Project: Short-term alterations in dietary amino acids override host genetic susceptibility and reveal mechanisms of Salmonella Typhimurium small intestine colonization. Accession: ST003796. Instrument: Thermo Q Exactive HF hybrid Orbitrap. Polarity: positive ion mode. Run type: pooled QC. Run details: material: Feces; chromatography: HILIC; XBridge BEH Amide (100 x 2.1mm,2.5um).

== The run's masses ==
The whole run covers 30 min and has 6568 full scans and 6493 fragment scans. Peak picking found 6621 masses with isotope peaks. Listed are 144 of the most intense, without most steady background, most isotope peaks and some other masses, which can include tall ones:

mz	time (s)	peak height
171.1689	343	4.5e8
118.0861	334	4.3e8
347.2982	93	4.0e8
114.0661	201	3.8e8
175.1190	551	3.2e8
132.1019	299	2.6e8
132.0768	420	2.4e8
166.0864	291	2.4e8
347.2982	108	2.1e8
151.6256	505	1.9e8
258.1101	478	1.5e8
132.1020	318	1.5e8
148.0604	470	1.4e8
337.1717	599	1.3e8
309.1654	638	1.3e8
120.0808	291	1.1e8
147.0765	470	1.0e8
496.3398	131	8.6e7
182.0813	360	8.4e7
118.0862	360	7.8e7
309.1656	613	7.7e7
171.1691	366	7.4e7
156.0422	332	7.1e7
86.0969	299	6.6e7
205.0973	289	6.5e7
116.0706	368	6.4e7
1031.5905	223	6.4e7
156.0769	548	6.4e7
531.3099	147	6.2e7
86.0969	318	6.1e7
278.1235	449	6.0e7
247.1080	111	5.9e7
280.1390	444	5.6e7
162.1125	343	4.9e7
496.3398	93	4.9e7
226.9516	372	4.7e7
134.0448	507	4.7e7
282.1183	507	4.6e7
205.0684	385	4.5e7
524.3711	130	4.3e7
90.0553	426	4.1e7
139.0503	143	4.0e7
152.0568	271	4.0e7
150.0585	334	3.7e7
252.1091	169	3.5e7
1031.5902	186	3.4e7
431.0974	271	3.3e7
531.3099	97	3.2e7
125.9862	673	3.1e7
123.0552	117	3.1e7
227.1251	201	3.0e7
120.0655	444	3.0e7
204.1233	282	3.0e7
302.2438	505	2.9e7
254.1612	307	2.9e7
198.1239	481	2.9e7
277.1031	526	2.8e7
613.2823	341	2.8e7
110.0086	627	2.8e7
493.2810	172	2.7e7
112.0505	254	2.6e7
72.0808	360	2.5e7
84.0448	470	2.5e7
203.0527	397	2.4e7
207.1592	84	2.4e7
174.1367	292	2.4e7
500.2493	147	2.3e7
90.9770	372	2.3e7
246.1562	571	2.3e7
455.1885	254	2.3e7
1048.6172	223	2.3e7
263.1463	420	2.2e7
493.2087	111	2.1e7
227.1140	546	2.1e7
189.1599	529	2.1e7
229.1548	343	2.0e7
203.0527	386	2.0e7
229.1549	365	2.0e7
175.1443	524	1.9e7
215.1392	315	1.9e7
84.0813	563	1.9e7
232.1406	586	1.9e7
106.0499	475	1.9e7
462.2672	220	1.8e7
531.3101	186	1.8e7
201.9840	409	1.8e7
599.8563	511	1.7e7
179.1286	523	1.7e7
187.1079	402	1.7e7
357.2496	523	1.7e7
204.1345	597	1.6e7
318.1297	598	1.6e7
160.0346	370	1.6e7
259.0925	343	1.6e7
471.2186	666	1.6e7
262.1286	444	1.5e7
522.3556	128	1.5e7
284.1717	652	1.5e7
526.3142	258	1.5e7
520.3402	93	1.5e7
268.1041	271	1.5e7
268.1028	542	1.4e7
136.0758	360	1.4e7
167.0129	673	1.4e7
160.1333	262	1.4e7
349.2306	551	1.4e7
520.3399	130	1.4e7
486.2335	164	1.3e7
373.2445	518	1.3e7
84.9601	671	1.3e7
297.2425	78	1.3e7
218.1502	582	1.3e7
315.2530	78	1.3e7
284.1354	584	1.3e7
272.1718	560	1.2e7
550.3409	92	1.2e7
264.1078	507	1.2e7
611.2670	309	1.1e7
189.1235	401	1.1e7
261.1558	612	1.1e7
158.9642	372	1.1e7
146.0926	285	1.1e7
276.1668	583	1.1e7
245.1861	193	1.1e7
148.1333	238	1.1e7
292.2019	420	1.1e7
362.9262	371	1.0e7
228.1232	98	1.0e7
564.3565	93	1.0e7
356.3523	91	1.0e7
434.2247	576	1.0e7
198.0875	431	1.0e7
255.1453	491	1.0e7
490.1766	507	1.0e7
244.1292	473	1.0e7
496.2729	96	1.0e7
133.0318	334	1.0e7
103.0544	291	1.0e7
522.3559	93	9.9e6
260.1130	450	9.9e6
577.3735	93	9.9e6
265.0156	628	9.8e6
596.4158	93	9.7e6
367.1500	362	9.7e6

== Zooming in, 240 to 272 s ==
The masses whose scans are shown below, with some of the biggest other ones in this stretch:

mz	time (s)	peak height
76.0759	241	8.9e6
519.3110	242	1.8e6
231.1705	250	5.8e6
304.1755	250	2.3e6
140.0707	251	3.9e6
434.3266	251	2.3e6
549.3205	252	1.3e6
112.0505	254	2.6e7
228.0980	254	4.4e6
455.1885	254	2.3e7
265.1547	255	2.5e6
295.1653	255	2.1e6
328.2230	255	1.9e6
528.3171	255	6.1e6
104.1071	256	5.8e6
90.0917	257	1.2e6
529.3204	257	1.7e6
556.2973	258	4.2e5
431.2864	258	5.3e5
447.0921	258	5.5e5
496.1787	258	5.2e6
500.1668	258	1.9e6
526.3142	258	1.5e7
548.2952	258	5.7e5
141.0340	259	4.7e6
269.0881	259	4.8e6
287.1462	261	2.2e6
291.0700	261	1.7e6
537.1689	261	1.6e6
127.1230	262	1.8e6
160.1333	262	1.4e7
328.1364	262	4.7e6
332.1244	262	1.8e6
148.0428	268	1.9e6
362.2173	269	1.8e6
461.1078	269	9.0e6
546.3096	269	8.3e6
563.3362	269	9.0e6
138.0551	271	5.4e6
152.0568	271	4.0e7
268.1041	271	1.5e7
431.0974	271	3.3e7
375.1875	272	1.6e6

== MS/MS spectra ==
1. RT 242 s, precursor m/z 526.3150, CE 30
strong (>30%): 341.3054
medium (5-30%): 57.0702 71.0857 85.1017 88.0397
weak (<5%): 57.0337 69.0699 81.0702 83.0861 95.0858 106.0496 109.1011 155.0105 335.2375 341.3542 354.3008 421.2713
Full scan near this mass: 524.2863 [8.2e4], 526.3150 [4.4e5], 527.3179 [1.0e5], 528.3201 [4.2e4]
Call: The ion is C24H49NO9P+. Estimated probability 1.00. Likely class: Glycerophospholipids.
Peaks: 421.2713 C21H42O6P+ (C3H7NO3 lost) | 354.3008 C21H40NO3+ (C3H9O6P lost) | 341.3054 C21H41O3+ (C3H8NO6P lost) | 95.0858 C7H11+ | 88.0397 C3H6NO2+ | 85.1017 C6H13+ | 71.0857 C5H11+ | 57.0702 C4H9+

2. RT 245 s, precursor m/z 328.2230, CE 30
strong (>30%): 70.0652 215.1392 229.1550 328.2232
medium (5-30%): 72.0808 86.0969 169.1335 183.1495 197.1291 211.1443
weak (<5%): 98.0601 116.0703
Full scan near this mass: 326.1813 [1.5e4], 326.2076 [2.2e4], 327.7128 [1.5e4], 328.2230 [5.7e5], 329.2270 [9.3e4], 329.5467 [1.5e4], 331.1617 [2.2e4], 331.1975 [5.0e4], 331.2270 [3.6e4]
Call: The ion is C16H30N3O4+. Estimated probability 1.00.
Peaks: 328.2232 precursor | 229.1550 C11H21N2O3+ (C5H9NO lost) | 215.1392 C10H19N2O3+ (C6H11NO lost) | 211.1443 C11H19N2O2+ (C5H11NO2 lost) | 197.1291 C10H17N2O2+ (C6H13NO2 lost) | 183.1495 C10H19N2O+ (C6H11NO3 lost) | 169.1335 C9H17N2O+ (C7H13NO3 lost) | 86.0969 C5H12N+ | 72.0808 C4H10N+ | 70.0652 C4H8N+

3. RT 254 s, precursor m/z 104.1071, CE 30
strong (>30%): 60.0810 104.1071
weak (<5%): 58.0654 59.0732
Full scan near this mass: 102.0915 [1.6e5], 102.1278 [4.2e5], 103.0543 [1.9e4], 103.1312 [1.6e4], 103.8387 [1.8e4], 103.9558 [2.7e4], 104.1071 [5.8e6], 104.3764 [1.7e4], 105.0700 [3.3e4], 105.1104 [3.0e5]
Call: The ion is C5H14NO+. Estimated probability 1.00. Likely class: Organonitrogen compounds. May be an in-source fragment.
Peaks: 104.1071 precursor | 60.0810 C3H10N+ (C2H4O lost) | 58.0654 C3H8N+ (C2H6O lost)

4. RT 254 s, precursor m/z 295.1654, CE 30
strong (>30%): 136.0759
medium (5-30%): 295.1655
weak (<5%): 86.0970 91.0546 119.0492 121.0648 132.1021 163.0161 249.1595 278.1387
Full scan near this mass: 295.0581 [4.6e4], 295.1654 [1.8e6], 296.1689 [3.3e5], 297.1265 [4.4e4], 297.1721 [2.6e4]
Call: H-Tyr-Leu-OH, CC(C)CC(NC(=O)C(N)Cc1ccc(O)cc1)C(=O)O or a close isomer (C15H22N2O4, [M+H]+). Estimated probability 0.93. Likely class: Carboxylic acids and derivatives.
Ranked candidates for C15H22N2O4 [M+H]+: H-Tyr-Leu-OH, CC(C)CC(NC(=O)C(N)Cc1ccc(O)cc1)C(=O)O, p=40% | H-Tyr-Ile-OH, CCC(C)C(NC(=O)C(N)Cc1ccc(O)cc1)C(=O)O, p=9% | none of these, p=51%
Peaks: 295.1655 precursor | 136.0759 C8H10NO+ (C7H13NO3 lost) | 119.0492 C8H7O+ (C7H16N2O3 lost)

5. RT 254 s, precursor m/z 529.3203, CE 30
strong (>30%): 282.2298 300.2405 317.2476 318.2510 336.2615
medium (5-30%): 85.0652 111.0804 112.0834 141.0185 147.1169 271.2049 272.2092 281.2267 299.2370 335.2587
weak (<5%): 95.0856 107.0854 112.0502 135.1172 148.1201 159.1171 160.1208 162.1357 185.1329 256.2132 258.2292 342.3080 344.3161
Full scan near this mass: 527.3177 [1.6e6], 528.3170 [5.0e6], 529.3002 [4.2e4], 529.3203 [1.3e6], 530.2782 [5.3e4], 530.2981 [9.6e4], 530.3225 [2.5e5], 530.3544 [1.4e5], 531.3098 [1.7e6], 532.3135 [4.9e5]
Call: By mass alone: 147.1169 C11H15+, 141.0185 C6H5O4+, 111.0804 C7H11O+, 85.0652 C5H9O+.

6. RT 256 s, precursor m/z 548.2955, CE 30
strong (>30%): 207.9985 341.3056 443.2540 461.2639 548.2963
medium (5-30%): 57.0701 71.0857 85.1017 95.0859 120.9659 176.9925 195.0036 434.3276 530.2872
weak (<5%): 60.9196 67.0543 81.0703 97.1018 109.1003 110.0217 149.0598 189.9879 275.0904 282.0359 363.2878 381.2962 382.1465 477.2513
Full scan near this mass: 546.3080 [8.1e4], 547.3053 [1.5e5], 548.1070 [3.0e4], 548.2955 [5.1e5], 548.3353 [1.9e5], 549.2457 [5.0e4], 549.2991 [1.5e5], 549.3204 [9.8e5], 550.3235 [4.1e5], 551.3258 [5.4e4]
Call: Tentatively the lipid LPS 18:0 (C24H48NO9P, [M+Na]+). Estimated probability 0.69.
Peaks: 548.2963 precursor | 530.2872 C24H46NNaO8P+ (H2O lost) | 461.2639 C21H43NaO7P+ (C3H5NO2 lost) | 443.2540 C21H41NaO6P+ (C3H7NO3 lost) | 341.3056 C21H41O3+ | 207.9985 C3H8NNaO6P+ | 195.0036 C3H9NaO6P+ | 176.9925 C3H7NaO5P+ | 95.0859 C7H11+ | 85.1017 C6H13+ | 71.0857 C5H11+ | 57.0701 C4H9+

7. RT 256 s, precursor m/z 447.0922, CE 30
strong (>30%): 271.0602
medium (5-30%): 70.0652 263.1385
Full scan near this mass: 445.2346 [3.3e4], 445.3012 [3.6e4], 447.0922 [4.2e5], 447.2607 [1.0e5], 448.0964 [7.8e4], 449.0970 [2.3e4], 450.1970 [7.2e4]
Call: C21H19O11+; most likely C21H18O11 as [M+H]+. No structure assigned. Estimated probability 0.86.
Peaks: 271.0602 C15H11O5+ (C6H8O6 lost)

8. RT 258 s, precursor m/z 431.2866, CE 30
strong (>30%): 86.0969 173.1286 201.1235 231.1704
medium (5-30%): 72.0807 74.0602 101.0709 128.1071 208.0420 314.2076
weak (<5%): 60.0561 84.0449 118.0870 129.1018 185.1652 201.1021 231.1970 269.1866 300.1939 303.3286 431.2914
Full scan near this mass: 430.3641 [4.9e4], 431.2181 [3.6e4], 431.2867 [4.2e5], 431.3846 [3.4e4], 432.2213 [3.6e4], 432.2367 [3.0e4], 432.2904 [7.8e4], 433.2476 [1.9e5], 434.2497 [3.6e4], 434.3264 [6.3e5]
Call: C20H39N4O6+; most likely C20H38N4O6 as [M+H]+. No structure assigned. Estimated probability 0.94.
Ranked candidates for C20H38N4O6 [M+H]+: CC(C)CC(NC(=O)C(NC(=O)C(NC(=O)C(N)C(C)O)C(C)C)C(C)C)C(=O)O (in silico), p=8% | CCC(C)C(NC(=O)C(NC(=O)C(NC(=O)C(N)C(C)O)C(C)C)C(C)C)C(=O)O (in silico), p=6% | none of these, p=86%
Peaks: 431.2914 precursor | 314.2076 C15H28N3O4+ (C5H11NO2 lost) | 231.1704 C11H23N2O3+ | 201.1235 C9H17N2O3+ | 173.1286 C8H17N2O2+ | 128.1071 C7H14NO+ | 101.0709 C4H9N2O+ | 86.0969 C5H12N+ | 74.0602 C3H8NO+ | 72.0807 C4H10N+

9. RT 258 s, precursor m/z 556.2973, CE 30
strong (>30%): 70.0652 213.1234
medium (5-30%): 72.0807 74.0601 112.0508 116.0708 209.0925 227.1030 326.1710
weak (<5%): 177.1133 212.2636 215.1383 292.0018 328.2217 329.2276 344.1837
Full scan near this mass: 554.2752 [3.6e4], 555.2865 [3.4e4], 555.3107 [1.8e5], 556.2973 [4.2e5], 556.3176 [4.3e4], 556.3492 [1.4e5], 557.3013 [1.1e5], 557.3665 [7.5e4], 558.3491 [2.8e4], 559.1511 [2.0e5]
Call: C25H42N5O9+; most likely C25H41N5O9 as [M+H]+. No structure assigned. Estimated probability 0.98. Likely class: Polypeptides.
Ranked candidates for C25H41N5O9 [M+H]+: CC(=O)NC(C(=O)NC(C(=O)NC(C(=O)N1CCCC1C(=O)N1CCCC1C(=O)O)C(C)C)C(C)O)C(C)O (in silico), p=20% | none of these, p=80%
Peaks: 326.1710 C15H24N3O5+ | 227.1030 C10H15N2O4+ | 213.1234 C10H17N2O3+ | 209.0925 C10H13N2O3+ | 116.0708 C5H10NO2+ | 112.0508 C4H6N3O+ | 74.0601 C3H8NO+ | 72.0807 C4H10N+ | 70.0652 C4H8N+

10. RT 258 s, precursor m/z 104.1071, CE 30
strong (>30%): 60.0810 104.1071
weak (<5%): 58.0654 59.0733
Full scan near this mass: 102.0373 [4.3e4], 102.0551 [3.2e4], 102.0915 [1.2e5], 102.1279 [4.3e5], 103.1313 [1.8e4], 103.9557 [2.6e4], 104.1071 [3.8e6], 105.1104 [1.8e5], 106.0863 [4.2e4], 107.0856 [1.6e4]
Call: The ion is C5H14NO+. Estimated probability 1.00. Likely class: Organonitrogen compounds. May be an in-source fragment.
Peaks: 104.1071 precursor | 60.0810 C3H10N+ (C2H4O lost) | 58.0654 C3H8N+ (C2H6O lost)

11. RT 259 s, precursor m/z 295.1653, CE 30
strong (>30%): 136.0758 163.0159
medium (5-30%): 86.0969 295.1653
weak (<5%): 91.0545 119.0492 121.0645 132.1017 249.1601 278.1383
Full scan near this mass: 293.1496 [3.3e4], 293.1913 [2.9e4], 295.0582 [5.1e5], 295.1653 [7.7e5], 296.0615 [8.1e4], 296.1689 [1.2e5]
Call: [M+H]+ of C15H22N2O4; probably H-Tyr-Leu-OH, CC(C)CC(NC(=O)C(N)Cc1ccc(O)cc1)C(=O)O or a near isomer. Estimated probability 0.71. Likely class: Carboxylic acids and derivatives.
Peaks: 295.1653 precursor | 136.0758 C8H10NO+ (C7H13NO3 lost) | 119.0492 C8H7O+ (C7H16N2O3 lost) | 86.0969 C5H12N+

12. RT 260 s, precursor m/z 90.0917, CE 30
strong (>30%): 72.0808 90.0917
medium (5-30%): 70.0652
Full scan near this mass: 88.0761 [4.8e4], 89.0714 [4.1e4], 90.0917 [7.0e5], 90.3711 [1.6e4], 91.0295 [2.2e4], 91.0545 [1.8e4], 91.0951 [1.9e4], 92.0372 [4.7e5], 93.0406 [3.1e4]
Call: The ion is C4H12NO+. Estimated probability 1.00. Likely class: Organonitrogen compounds. May be an in-source fragment.
Peaks: 90.0917 precursor | 72.0808 C4H10N+ (H2O lost)

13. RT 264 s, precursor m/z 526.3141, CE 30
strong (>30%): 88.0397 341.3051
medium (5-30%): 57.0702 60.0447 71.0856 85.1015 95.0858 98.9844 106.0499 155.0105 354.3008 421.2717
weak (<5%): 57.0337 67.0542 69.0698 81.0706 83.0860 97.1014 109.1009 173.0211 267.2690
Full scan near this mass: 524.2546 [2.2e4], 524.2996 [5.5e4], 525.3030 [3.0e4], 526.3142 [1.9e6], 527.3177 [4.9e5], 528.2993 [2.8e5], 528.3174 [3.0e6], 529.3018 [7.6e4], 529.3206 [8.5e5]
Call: Comes out with scan 6, and together they fit one molecule, C24H48NO9P, as [M+Na]+ there and [M+H]+ here. Tentatively the lipid LPS 18:0 (C24H48NO9P, [M+H]+). Estimated probability 0.70.
Peaks: 421.2717 C21H42O6P+ (C3H7NO3 lost) | 354.3008 C21H40NO3+ (C3H9O6P lost) | 341.3051 C21H41O3+ (C3H8NO6P lost) | 173.0211 C3H10O6P+ | 155.0105 C3H8O5P+ | 106.0499 C3H8NO3+ | 98.9844 H4O4P+ | 95.0858 C7H11+ | 88.0397 C3H6NO2+ | 85.1015 C6H13+ | 81.0706 C6H9+ | 71.0856 C5H11+ | 60.0447 C2H6NO+ | 57.0702 C4H9+

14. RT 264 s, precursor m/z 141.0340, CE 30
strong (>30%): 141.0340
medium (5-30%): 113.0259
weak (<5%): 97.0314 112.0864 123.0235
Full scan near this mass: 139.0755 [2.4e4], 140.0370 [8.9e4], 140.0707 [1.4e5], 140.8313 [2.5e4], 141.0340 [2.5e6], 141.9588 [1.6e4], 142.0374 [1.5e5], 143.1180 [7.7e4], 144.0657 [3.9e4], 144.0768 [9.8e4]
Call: Probably not a sample metabolite as such: aluminium adduct ion, AlC2H10O5+. Estimated probability 0.57.

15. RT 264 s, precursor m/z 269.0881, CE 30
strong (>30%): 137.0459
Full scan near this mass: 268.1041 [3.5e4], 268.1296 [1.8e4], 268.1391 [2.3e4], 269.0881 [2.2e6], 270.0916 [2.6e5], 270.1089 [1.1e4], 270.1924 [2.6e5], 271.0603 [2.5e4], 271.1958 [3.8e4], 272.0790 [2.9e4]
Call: Likely Inosine, O=c1nc[nH]c2c1ncn2C1OC(CO)C(O)C1O (C10H12N4O5, [M+H]+). Estimated probability 0.75. Likely class: Purine nucleosides. This scan alone may not settle the call.
Ranked candidates for C10H12N4O5 [M+H]+: Inosine, O=c1nc[nH]c2c1ncn2C1OC(CO)C(O)C1O, p=75% | Allopurinol riboside, OCC1OC(n2ncc3c(O)ncnc32)C(O)C1O, p=3% | none of these, p=22%
Peaks: 137.0459 C5H5N4O+ (C5H8O4 lost)

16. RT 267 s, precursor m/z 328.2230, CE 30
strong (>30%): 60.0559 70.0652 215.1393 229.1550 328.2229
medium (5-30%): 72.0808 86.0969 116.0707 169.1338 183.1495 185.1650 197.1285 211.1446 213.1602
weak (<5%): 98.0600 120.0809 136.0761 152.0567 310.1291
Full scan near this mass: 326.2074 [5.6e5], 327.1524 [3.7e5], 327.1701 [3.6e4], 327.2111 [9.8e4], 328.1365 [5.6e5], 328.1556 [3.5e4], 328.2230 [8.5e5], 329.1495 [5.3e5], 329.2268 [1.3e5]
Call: C16H30N3O4+; most likely C16H29N3O4 as [M+H]+. No structure assigned. Estimated probability 0.97.
Ranked candidates for C16H29N3O4 [M+H]+: Ile-Pro-Val, CCC(C)C(N)C(=O)N1CCCC1C(=O)NC(C(=O)O)C(C)C, p=28% | Leu-Pro-Val, CC(C)CC(N)C(=O)N1CCCC1C(=O)NC(C(=O)O)C(C)C, p=10% | CCC(C)C(NC(=O)C1CCCN1C(=O)C(N)C(C)C)C(=O)O, p=3% | none of these, p=59%
Peaks: 328.2229 precursor | 229.1550 C11H21N2O3+ (C5H9NO lost) | 215.1393 C10H19N2O3+ (C6H11NO lost) | 213.1602 C11H21N2O2+ (C5H9NO2 lost) | 211.1446 C11H19N2O2+ (C5H11NO2 lost) | 197.1285 C10H17N2O2+ (C6H13NO2 lost) | 185.1650 C10H21N2O+ (C6H9NO3 lost) | 183.1495 C10H19N2O+ (C6H11NO3 lost) | 169.1338 C9H17N2O+ (C7H13NO3 lost) | 116.0707 C5H10NO2+ | 86.0969 C5H12N+ | 72.0808 C4H10N+ | 70.0652 C4H8N+

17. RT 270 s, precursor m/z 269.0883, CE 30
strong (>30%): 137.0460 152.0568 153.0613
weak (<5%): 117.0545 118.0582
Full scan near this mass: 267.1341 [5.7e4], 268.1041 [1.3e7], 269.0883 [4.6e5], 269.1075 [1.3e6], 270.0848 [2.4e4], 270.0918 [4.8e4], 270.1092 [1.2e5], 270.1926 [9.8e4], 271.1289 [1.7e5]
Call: The ion is C10H13N4O5+. Estimated probability 1.00. Likely class: Purine nucleosides. The spectrum may be mixed.
Peaks: 137.0460 C5H5N4O+ (C5H8O4 lost) | 117.0545 C5H9O3+ (C5H4N4O2 lost)

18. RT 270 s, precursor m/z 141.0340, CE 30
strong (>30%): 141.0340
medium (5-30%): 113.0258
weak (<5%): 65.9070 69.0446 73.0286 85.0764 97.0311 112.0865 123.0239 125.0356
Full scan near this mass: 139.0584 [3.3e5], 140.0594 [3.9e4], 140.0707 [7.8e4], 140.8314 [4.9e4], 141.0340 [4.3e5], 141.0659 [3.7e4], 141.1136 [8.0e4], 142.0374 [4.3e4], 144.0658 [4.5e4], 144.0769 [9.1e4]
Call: Losses from the precursor: H2O to 123.0239. By mass alone: 69.0446 C3H5N2+.

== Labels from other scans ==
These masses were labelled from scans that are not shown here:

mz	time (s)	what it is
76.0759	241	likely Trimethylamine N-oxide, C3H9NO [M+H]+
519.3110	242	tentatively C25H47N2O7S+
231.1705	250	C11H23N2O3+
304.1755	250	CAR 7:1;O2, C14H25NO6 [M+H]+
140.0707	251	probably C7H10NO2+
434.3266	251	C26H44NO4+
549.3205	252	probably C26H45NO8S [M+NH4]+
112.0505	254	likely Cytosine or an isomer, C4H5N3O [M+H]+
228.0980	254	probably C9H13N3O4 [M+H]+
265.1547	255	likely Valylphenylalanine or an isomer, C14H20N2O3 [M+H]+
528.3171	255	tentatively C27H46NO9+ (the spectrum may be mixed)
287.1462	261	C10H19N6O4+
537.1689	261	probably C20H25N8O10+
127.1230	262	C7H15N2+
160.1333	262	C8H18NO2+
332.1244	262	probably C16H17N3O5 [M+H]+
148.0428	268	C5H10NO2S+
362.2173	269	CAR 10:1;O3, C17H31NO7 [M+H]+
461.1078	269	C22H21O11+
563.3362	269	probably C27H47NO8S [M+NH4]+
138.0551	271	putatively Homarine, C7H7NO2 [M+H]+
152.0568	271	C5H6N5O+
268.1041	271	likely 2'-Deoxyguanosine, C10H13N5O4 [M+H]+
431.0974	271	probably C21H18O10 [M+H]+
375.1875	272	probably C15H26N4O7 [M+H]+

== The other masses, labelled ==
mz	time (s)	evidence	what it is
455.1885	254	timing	probably [2M+H]+ of the molecule that gives 228.0980 (C9H13N3O4)
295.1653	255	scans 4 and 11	H-Tyr-Leu-OH or an isomer, C15H22N2O4 [M+H]+
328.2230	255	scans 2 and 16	probably C16H29N3O4 [M+H]+
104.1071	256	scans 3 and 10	C5H14NO+
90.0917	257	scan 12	C4H12NO+
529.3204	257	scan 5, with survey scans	probably an isotope peak of 526.3142
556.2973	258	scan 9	probably C25H41N5O9 [M+H]+
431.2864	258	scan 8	probably C20H38N4O6 [M+H]+
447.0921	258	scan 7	probably C21H18O11 [M+H]+
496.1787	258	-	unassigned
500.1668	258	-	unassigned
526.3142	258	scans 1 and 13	tentatively LPS 18:0, C24H48NO9P [M+H]+
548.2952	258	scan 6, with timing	probably [M+Na]+ of the molecule that gives 526.3142 (tentatively LPS 18:0)
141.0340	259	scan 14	probably an aluminium adduct ion
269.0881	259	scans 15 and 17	likely Inosine, C10H12N4O5 [M+H]+
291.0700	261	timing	probably [M+Na]+ of the molecule that gives 269.0881 (likely Inosine)
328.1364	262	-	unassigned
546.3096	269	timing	probably [M+H]+ of the molecule that gives 563.3362 (C27H47NO8S)

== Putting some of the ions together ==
- At 254 s, 2 masses probably come from one molecule, C9H13N3O4: 228.0980 [M+H]+ and 455.1885 [2M+H]+.
- At 258 s, 2 masses probably come from one molecule, tentatively LPS 18:0 (C24H48NO9P): 526.3142 [M+H]+ and 548.2952 [M+Na]+.
- At 259 s, 2 masses probably come from one molecule, likely Inosine (C10H12N4O5): 269.0881 [M+H]+ and 291.0700 [M+Na]+.
- At 269 s, 2 masses probably come from one molecule, C27H47NO8S: 563.3362 [M+NH4]+ and 546.3096 [M+H]+.